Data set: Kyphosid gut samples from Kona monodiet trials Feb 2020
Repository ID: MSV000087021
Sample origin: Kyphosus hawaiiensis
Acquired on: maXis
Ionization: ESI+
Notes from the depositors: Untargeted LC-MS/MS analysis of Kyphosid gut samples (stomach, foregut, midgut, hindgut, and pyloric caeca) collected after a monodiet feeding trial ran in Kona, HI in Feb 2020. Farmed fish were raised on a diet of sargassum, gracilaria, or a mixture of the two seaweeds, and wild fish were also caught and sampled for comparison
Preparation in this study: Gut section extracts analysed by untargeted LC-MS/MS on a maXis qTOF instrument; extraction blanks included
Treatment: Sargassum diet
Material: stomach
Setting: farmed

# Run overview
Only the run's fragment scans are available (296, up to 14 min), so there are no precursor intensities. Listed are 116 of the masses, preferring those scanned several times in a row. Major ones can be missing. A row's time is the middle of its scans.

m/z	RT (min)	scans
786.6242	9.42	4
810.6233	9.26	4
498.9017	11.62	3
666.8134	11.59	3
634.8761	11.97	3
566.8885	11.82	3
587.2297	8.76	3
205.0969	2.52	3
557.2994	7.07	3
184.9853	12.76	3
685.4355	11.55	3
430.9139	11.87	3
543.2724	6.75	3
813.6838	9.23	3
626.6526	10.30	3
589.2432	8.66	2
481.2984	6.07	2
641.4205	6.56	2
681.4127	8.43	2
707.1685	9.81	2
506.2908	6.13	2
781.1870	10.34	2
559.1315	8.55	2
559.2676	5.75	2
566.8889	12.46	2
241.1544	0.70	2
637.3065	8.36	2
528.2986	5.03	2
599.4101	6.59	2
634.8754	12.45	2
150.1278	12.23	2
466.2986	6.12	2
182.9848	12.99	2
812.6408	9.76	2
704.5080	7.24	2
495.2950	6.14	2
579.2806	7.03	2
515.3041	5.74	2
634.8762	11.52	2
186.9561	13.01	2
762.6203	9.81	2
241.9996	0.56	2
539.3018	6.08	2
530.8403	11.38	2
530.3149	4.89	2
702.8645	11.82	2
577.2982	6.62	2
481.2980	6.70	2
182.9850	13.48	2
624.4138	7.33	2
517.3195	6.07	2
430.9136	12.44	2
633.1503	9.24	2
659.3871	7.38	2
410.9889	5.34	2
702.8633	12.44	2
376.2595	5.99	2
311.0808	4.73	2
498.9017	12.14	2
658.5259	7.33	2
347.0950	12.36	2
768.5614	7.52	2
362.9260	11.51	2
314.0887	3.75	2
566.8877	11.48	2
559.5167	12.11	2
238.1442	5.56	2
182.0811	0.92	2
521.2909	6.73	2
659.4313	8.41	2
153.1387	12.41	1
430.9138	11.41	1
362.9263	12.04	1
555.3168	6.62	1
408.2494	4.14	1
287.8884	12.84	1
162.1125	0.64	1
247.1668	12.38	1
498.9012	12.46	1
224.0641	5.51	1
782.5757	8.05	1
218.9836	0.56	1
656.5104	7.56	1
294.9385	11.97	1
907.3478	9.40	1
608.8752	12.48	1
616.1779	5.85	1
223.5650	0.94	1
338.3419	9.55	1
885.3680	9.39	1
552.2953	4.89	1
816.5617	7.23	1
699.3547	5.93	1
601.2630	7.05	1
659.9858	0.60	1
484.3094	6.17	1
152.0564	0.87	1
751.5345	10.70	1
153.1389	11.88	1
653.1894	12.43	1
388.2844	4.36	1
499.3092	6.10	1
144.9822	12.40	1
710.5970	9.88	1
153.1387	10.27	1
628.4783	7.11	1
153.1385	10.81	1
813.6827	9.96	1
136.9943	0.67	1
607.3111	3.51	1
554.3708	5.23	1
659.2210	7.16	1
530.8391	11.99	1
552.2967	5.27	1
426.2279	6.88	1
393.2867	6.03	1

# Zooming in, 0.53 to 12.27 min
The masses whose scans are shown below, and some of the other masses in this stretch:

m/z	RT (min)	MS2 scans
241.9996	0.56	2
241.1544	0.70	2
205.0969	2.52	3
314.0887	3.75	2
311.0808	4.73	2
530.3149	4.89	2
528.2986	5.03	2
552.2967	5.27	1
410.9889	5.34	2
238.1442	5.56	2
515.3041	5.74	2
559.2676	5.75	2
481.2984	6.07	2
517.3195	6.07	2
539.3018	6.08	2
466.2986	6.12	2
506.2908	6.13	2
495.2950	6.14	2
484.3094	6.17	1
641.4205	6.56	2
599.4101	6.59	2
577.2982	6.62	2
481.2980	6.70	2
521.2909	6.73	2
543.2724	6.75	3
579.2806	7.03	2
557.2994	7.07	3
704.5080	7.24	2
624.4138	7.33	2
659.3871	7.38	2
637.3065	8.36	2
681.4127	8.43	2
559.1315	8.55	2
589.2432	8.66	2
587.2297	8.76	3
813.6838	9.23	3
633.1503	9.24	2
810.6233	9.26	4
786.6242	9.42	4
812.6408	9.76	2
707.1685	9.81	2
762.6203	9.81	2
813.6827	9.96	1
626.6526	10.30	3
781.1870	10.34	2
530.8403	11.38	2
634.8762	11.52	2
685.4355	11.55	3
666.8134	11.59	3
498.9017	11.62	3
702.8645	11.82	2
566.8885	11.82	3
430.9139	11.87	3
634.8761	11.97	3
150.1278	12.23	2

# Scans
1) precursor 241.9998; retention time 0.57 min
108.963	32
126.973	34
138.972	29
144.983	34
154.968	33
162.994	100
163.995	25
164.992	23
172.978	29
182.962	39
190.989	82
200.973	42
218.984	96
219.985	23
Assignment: Likely inorganic or metal-containing ion.

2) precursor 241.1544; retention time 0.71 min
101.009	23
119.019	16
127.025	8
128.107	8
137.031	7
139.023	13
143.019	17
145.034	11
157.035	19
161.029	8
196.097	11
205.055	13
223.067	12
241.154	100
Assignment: Tentative composition C12H21N2O3+. A better scan would help confirm this.

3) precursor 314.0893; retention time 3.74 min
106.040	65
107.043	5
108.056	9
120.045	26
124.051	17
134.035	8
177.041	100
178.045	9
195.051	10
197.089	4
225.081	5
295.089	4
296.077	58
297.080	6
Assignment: Likely 4-[(2,4-dioxo-1H-pteridin-6-yl)methylamino]benzoic acid, O=C(O)c1ccc(NCc2cnc3[nH]c(=O)[nH]c(=O)c3n2)cc1 (C14H11N5O4, [M+H]+). Likely class: Pteridines and derivatives.
Peaks:
- 106.040 C5H4N3+
- 108.056 C5H6N3+
- 120.045 C7H6NO+ (loss of C7H6N4O3)
- 124.051 C5H6N3O+ (loss of C9H6N2O3)
- 134.035 C6H4N3O+ (loss of C8H8N2O3)
- 177.041 C7H5N4O2+ (piece *Cc1cnc2[nH]c(=O)[nH]c(=O)c2n1)
- 195.051 C7H7N4O3+ (loss of C7H5NO)
Chance of each structure for C14H11N5O4 [M+H]+:
- 4-[(2,4-dioxo-1H-pteridin-6-yl)methylamino]benzoic acid, O=C(O)c1ccc(NCc2cnc3[nH]c(=O)[nH]c(=O)c3n2)cc1, p=0.75
- not listed, p=0.25

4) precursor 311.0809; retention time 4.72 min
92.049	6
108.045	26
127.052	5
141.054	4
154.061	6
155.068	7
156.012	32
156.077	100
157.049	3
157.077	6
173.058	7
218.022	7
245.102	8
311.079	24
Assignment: Likely Sulfadimethoxine, COc1cc(NS(=O)(=O)c2ccc(N)cc2)nc(OC)n1 (C12H14N4O4S, [M+H]+). Likely class: Benzene and substituted derivatives.
Peaks:
- 92.049 C6H6N+ (piece *c1ccc(N)cc1)
- 108.045 C6H6NO+
- 154.061 C6H8N3O2+ (piece *Nc1cc(OC)nc(OC)n1)
- 156.012 C6H6NO2S+ (piece *S(=O)(=O)c1ccc(N)cc1)
- 156.077 C6H10N3O2+ (piece *Nc1cc(OC)nc(OC)n1)
- 218.022 C6H8N3O4S+ (piece *S(=O)(=O)Nc1cc(OC)nc(OC)n1)
- 311.079 C12H15N4O4S+ (precursor)
Chance of each structure for C12H14N4O4S [M+H]+:
- Sulfadimethoxine, COc1cc(NS(=O)(=O)c2ccc(N)cc2)nc(OC)n1, p=0.78
- sulphamoprine, COc1cc(OC)nc(NS(=O)(=O)c2ccc(N)cc2)n1, p=0.09
- Sulfadoxine, COc1ncnc(NS(=O)(=O)c2ccc(N)cc2)c1OC, p=0.05
- not listed, p=0.08

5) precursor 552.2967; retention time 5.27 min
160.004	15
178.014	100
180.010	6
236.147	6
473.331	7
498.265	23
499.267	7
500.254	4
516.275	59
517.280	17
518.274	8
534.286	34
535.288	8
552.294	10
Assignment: Ion C27H47NNaO7S+, likely [M+Na]+ of C27H47NO7S; structure open. Likely class: Steroids and steroid derivatives.
Peaks:
- 180.010 C6H7NNaO2S+
- 236.147 C14H22NS+
- 534.286 C27H45NNaO6S+ (loss of H2O)
- 552.294 C27H47NNaO7S+ (precursor)
Chance of each structure for C27H47NO7S [M+Na]+:
- CC(CCC(=O)NC(CO)CS(=O)(=O)O)C1CCC2C3CCC4CC(O)CCC4(C)C3CC(O)C12C, p=0.30
- CC(CCC(=O)NC(CO)CS(=O)(=O)O)C1CCC2C3C(O)CC4CC(O)CCC4(C)C3CCC12C (in silico), p=0.11
- not listed, p=0.59

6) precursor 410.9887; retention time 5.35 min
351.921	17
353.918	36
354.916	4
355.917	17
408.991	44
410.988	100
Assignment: Likely inorganic or metal-containing ion.

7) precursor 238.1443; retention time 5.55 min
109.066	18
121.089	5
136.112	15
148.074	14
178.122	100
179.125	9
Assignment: Ion C13H20NO3+, likely [M+H]+ of C13H19NO3; structure open.
Peaks:
- 136.112 C9H14N+ (loss of C4H6O3)
- 178.122 C11H16NO+ (loss of C2H4O2)

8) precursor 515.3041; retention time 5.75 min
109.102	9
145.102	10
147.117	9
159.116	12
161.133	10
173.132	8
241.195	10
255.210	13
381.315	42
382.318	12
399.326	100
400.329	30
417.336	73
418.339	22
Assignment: Ion C27H47O7S+, likely [M+H]+ of C27H46O7S; structure open.

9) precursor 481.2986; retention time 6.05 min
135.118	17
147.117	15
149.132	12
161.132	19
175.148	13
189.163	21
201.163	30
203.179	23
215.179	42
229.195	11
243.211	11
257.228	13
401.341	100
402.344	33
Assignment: Ion C27H45O5S+, likely [M+H-2H2O]+ of C27H48O7S; structure open. Likely class: Steroids and steroid derivatives.
Peaks:
- 135.118 C10H15+
- 147.117 C11H15+
- 149.132 C11H17+
- 161.132 C12H17+
- 175.148 C13H19+
- 189.163 C14H21+
- 201.163 C15H21+
- 203.179 C15H23+
- 215.179 C16H23+
- 229.195 C17H25+
- 243.211 C18H27+
- 401.341 C27H45O2+ (loss of SO3)

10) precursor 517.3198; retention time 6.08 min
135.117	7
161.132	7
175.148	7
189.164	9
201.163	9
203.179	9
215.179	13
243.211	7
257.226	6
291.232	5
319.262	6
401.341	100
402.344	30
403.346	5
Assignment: Appears at about the same time as scan 9, and the two masses fit one molecule, C27H48O7S, as [M+H-2H2O]+ there and [M+H]+ here. The ion is then C27H49O7S+.

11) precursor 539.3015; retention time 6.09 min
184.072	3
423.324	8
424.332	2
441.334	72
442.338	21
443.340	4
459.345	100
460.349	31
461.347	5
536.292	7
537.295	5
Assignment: Ion C27H48NaO7S+, likely [M+Na]+ of C27H48O7S; structure open. Likely class: Steroids and steroid derivatives. A better scan would help confirm this.
Peaks:
- 441.334 C27H46NaO3+ (loss of H2O4S)
- 459.345 C27H48NaO4+ (loss of SO3)

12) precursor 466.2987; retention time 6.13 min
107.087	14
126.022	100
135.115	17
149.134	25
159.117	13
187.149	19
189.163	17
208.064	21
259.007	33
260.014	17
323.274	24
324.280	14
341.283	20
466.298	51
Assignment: Likely Taurolithocholic acid, CC(CCC(=O)NCCS(=O)(=O)O)C1CCC2C3CCC4CC(O)CCC4(C)C3CCC12C or a close isomer (C26H45NO5S, [M+H-H2O]+). Likely class: Steroids and steroid derivatives. A better scan would help confirm this.
Peaks:
- 126.022 C2H8NO3S+
- 159.117 C12H15+
- 189.163 C14H21+
- 208.064 C7H14NO4S+
- 323.274 C24H35+
- 324.280 C24H36+•
- 466.298 C26H44NO4S+ (precursor)

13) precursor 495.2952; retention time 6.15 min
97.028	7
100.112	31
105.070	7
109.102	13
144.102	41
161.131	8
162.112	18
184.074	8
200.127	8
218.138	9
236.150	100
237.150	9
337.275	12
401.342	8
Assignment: Tentative composition C27H43O8+. This spectrum alone may not be enough to confirm it. Much of the strong signal is not assigned to this ion.

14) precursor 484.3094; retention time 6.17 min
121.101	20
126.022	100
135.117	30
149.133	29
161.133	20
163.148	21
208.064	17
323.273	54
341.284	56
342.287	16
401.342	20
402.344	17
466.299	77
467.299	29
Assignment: Appears at about the same time as scan 12, and together they fit one molecule, C26H45NO5S, as [M+H-H2O]+ there and [M+H]+ here. Taurolithocholic acid, C26H45NO5S, [M+H]+, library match (level 2). SMILES CC(CCC(=O)NCCS(=O)(=O)O)C1CCC2C3CCC4CC(O)CCC4(C)C3CCC12C Could also be CC(CCC(=O)NCCS(=O)(=O)O)C1CCC2C3CCC4CCCCC4(C)C3CC(O)C12C. Compound class: Lipids and lipid-like molecules / Steroids and steroid derivatives.
Peaks:
- 121.101 C9H13+
- 126.022 C2H8NO3S+
- 135.117 C10H15+
- 149.133 C11H17+
- 161.133 C12H17+
- 163.148 C12H19+
- 208.064 C7H14NO4S+
- 323.273 C24H35+
- 341.284 C24H37O+
- 466.299 C26H44NO4S+ (loss of H2O)

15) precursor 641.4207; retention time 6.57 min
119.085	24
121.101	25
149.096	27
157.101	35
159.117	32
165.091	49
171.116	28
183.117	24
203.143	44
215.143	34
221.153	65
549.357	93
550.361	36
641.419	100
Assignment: Ion formula C42H57O5+; adduct and structure open.
Peaks:
- 119.085 C9H11+
- 121.101 C9H13+
- 149.096 C10H13O+
- 157.101 C12H13+
- 159.117 C12H15+
- 165.091 C10H13O2+
- 171.116 C13H15+
- 183.117 C14H15+
- 203.143 C14H19O+
- 215.143 C15H19O+
- 221.153 C14H21O2+
- 549.357 C35H49O5+ (loss of C7H8)
- 641.419 C42H57O5+ (precursor)
Chance of each structure for C42H58O6 [M+H-H2O]+:
- Fucoxanthin, CC(=O)OC1CC(C)(C)C(=C=CC(C)=CC=CC(C)=CC=CC=C(C)C=CC=C(C)C(=O)CC23OC2(C)CC(O)CC3(C)C)C(C)(O)C1, p=0.23
- not listed, p=0.77

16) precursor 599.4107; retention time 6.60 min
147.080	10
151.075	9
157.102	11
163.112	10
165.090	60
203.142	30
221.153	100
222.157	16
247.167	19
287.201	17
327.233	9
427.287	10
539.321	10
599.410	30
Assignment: Tentative composition C40H55O4+. Likely class: Prenol lipids.
Peaks:
- 147.080 C10H11O+
- 151.075 C9H11O2+
- 157.102 C12H13+
- 163.112 C11H15O+
- 165.090 C10H13O2+
- 221.153 C14H21O2+
- 287.201 C19H27O2+
- 327.233 C22H31O2+
- 599.410 C40H55O4+ (precursor)

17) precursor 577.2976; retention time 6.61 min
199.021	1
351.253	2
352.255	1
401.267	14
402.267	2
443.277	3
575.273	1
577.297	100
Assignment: Ion C29H46NaO10+, likely [M+Na]+ of C29H46O10; structure open.
Peaks:
- 199.021 C6H8NaO6+
- 351.253 C21H35O4+
- 401.267 C23H38NaO4+ (loss of C6H8O6)
- 443.277 C25H40NaO5+ (loss of C4H6O5)
- 577.297 C29H46NaO10+ (precursor)

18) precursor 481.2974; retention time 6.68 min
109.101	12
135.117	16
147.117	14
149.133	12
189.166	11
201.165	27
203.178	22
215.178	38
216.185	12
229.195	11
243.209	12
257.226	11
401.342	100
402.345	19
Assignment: Neutral losses: SO3 to 401.342. Small ions: 147.117 C11H15+, 135.117 C10H15+, 109.101 C8H13+.

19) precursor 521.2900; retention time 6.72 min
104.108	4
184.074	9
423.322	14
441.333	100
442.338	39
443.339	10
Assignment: Ion C27H46NaO6S+, likely [M+Na]+ of C27H46O6S; structure open.
Peaks:
- 441.333 C27H46NaO3+ (loss of SO3)

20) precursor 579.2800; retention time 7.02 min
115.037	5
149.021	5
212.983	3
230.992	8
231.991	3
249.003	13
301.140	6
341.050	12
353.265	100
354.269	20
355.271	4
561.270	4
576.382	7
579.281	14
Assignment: Likely the lipid SQMG 16:0 (C25H48O11S, [M+Na]+).
Peaks:
- 115.037 C3H8NaO3+
- 341.050 C9H18NaO10S+
- 353.265 C19H38NaO4+
- 561.270 C25H46NaO10S+ (loss of H2O)
- 579.281 C25H48NaO11S+ (precursor)

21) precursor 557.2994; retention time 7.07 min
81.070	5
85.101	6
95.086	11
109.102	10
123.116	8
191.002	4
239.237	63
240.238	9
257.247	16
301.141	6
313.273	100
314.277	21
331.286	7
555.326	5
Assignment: Elutes with scan 20, and the two masses fit one molecule, C25H48O11S, as [M+Na]+ there and [M+H]+ here. Tentatively the lipid SQMG 16:0 (C25H48O11S, [M+H]+).
Peaks:
- 81.070 C6H9+
- 85.101 C6H13+
- 95.086 C7H11+
- 109.102 C8H13+
- 123.116 C9H15+
- 191.002 C6H7O5S+
- 239.237 C16H31O+
- 257.247 C16H33O2+
- 313.273 C19H37O3+

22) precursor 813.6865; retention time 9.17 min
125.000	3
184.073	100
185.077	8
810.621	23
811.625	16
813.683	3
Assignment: sphingomyelin; SM 42:2;O2; C47H93N2O6P; [M+H]+. Sum composition; the individual chains are not resolved.
Peaks:
- 184.073 C5H15NO4P+
- 813.683 C47H94N2O6P+ (precursor)

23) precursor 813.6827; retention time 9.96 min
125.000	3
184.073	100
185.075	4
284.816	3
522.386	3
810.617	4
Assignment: Fragments are those of a sphingomyelin. Mass fits SM 42:2;O2, C47H93N2O6P, as [M+H]+. Sum composition; the individual chains are not resolved.
Peaks:
- 184.073 C5H15NO4P+

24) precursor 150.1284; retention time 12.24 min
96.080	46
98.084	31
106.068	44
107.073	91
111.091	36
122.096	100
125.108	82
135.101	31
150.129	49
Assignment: Ion formula C10H16N+; adduct and structure open.
Peaks:
- 96.080 C6H10N+ (loss of C4H6)
- 107.073 C7H9N+•
- 122.096 C8H12N+ (loss of C2H4)
- 150.129 C10H16N+ (precursor)

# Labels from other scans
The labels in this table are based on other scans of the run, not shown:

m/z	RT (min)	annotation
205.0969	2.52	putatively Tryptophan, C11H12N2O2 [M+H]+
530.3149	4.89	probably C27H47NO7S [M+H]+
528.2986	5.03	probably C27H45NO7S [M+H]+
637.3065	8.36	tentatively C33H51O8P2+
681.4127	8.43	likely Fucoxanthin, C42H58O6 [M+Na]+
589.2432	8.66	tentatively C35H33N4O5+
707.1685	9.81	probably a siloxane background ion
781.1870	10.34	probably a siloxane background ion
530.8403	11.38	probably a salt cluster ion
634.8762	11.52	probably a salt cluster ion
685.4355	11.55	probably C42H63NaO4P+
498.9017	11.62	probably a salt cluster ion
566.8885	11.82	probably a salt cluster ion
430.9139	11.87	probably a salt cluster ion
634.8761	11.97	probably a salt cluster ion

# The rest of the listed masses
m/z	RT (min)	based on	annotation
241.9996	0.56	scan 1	probably an inorganic or metal-containing ion
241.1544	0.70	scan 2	tentatively C12H21N2O3+
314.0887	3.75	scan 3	likely 4-[(2,4-dioxo-1H-pteridin-6-yl)methylamino]benzoic acid, C14H11N5O4 [M+H]+
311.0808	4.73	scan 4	likely Sulfadimethoxine, C12H14N4O4S [M+H]+, often an added standard
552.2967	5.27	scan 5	probably C27H47NO7S [M+Na]+
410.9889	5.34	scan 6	probably an inorganic or metal-containing ion
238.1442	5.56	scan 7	probably C13H19NO3 [M+H]+
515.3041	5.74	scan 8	probably C27H46O7S [M+H]+
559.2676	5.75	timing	probably [M+2Na-H]+ of the molecule that gives 515.3041 (C27H46O7S)
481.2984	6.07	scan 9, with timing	probably [M+H-2H2O]+ of the molecule that gives 517.3195 (C27H48O7S)
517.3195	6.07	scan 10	probably C27H48O7S [M+H]+
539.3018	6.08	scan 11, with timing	probably [M+Na]+ of the molecule that gives 517.3195 (C27H48O7S)
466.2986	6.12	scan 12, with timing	probably [M+H-H2O]+ of the molecule that gives 484.3094 (putatively Taurolithocholic acid or an isomer)
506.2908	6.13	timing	probably [M+Na]+ of the molecule that gives 484.3094 (putatively Taurolithocholic acid or an isomer)
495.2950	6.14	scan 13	tentatively C27H43O8+ (the spectrum may be mixed)
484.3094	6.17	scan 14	putatively Taurolithocholic acid or an isomer, C26H45NO5S [M+H]+
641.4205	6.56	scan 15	C42H57O5+
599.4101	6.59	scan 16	tentatively C40H55O4+
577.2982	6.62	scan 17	probably C29H46O10 [M+Na]+
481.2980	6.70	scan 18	unknown
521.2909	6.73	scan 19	probably C27H46O6S [M+Na]+
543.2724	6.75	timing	probably [M+2Na-H]+ of the molecule that gives 521.2909 (C27H46O6S)
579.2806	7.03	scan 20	likely SQMG 16:0, C25H48O11S [M+Na]+
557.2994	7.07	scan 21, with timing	probably [M+H]+ of the molecule that gives 579.2806 (likely SQMG 16:0)
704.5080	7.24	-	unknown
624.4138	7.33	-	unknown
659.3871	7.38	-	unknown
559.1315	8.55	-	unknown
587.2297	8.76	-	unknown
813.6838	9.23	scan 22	SM 42:2;O2, C47H93N2O6P [M+H]+
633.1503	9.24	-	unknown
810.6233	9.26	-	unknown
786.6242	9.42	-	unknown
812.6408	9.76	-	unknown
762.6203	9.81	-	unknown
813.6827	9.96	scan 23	SM 42:2;O2, C47H93N2O6P [M+H]+
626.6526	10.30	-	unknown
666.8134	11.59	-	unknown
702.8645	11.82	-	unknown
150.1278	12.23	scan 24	C10H16N+

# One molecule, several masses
- At 5.74 min, 2 masses probably come from one molecule, C27H46O7S: 515.3041 [M+H]+ and 559.2676 [M+2Na-H]+.
- At 6.07 min, 3 masses probably come from one molecule, C27H48O7S: 517.3195 [M+H]+, 539.3018 [M+Na]+ and 481.2984 [M+H-2H2O]+.
- At 6.17 min, 3 masses probably come from one molecule, putatively Taurolithocholic acid or an isomer (C26H45NO5S): 484.3094 [M+H]+, 506.2908 [M+Na]+ and 466.2986 [M+H-H2O]+.
- At 6.73 min, 2 masses probably come from one molecule, C27H46O6S: 521.2909 [M+Na]+ and 543.2724 [M+2Na-H]+.
- At 7.03 min, 2 masses probably come from one molecule, likely SQMG 16:0 (C25H48O11S): 579.2806 [M+Na]+ and 557.2994 [M+H]+.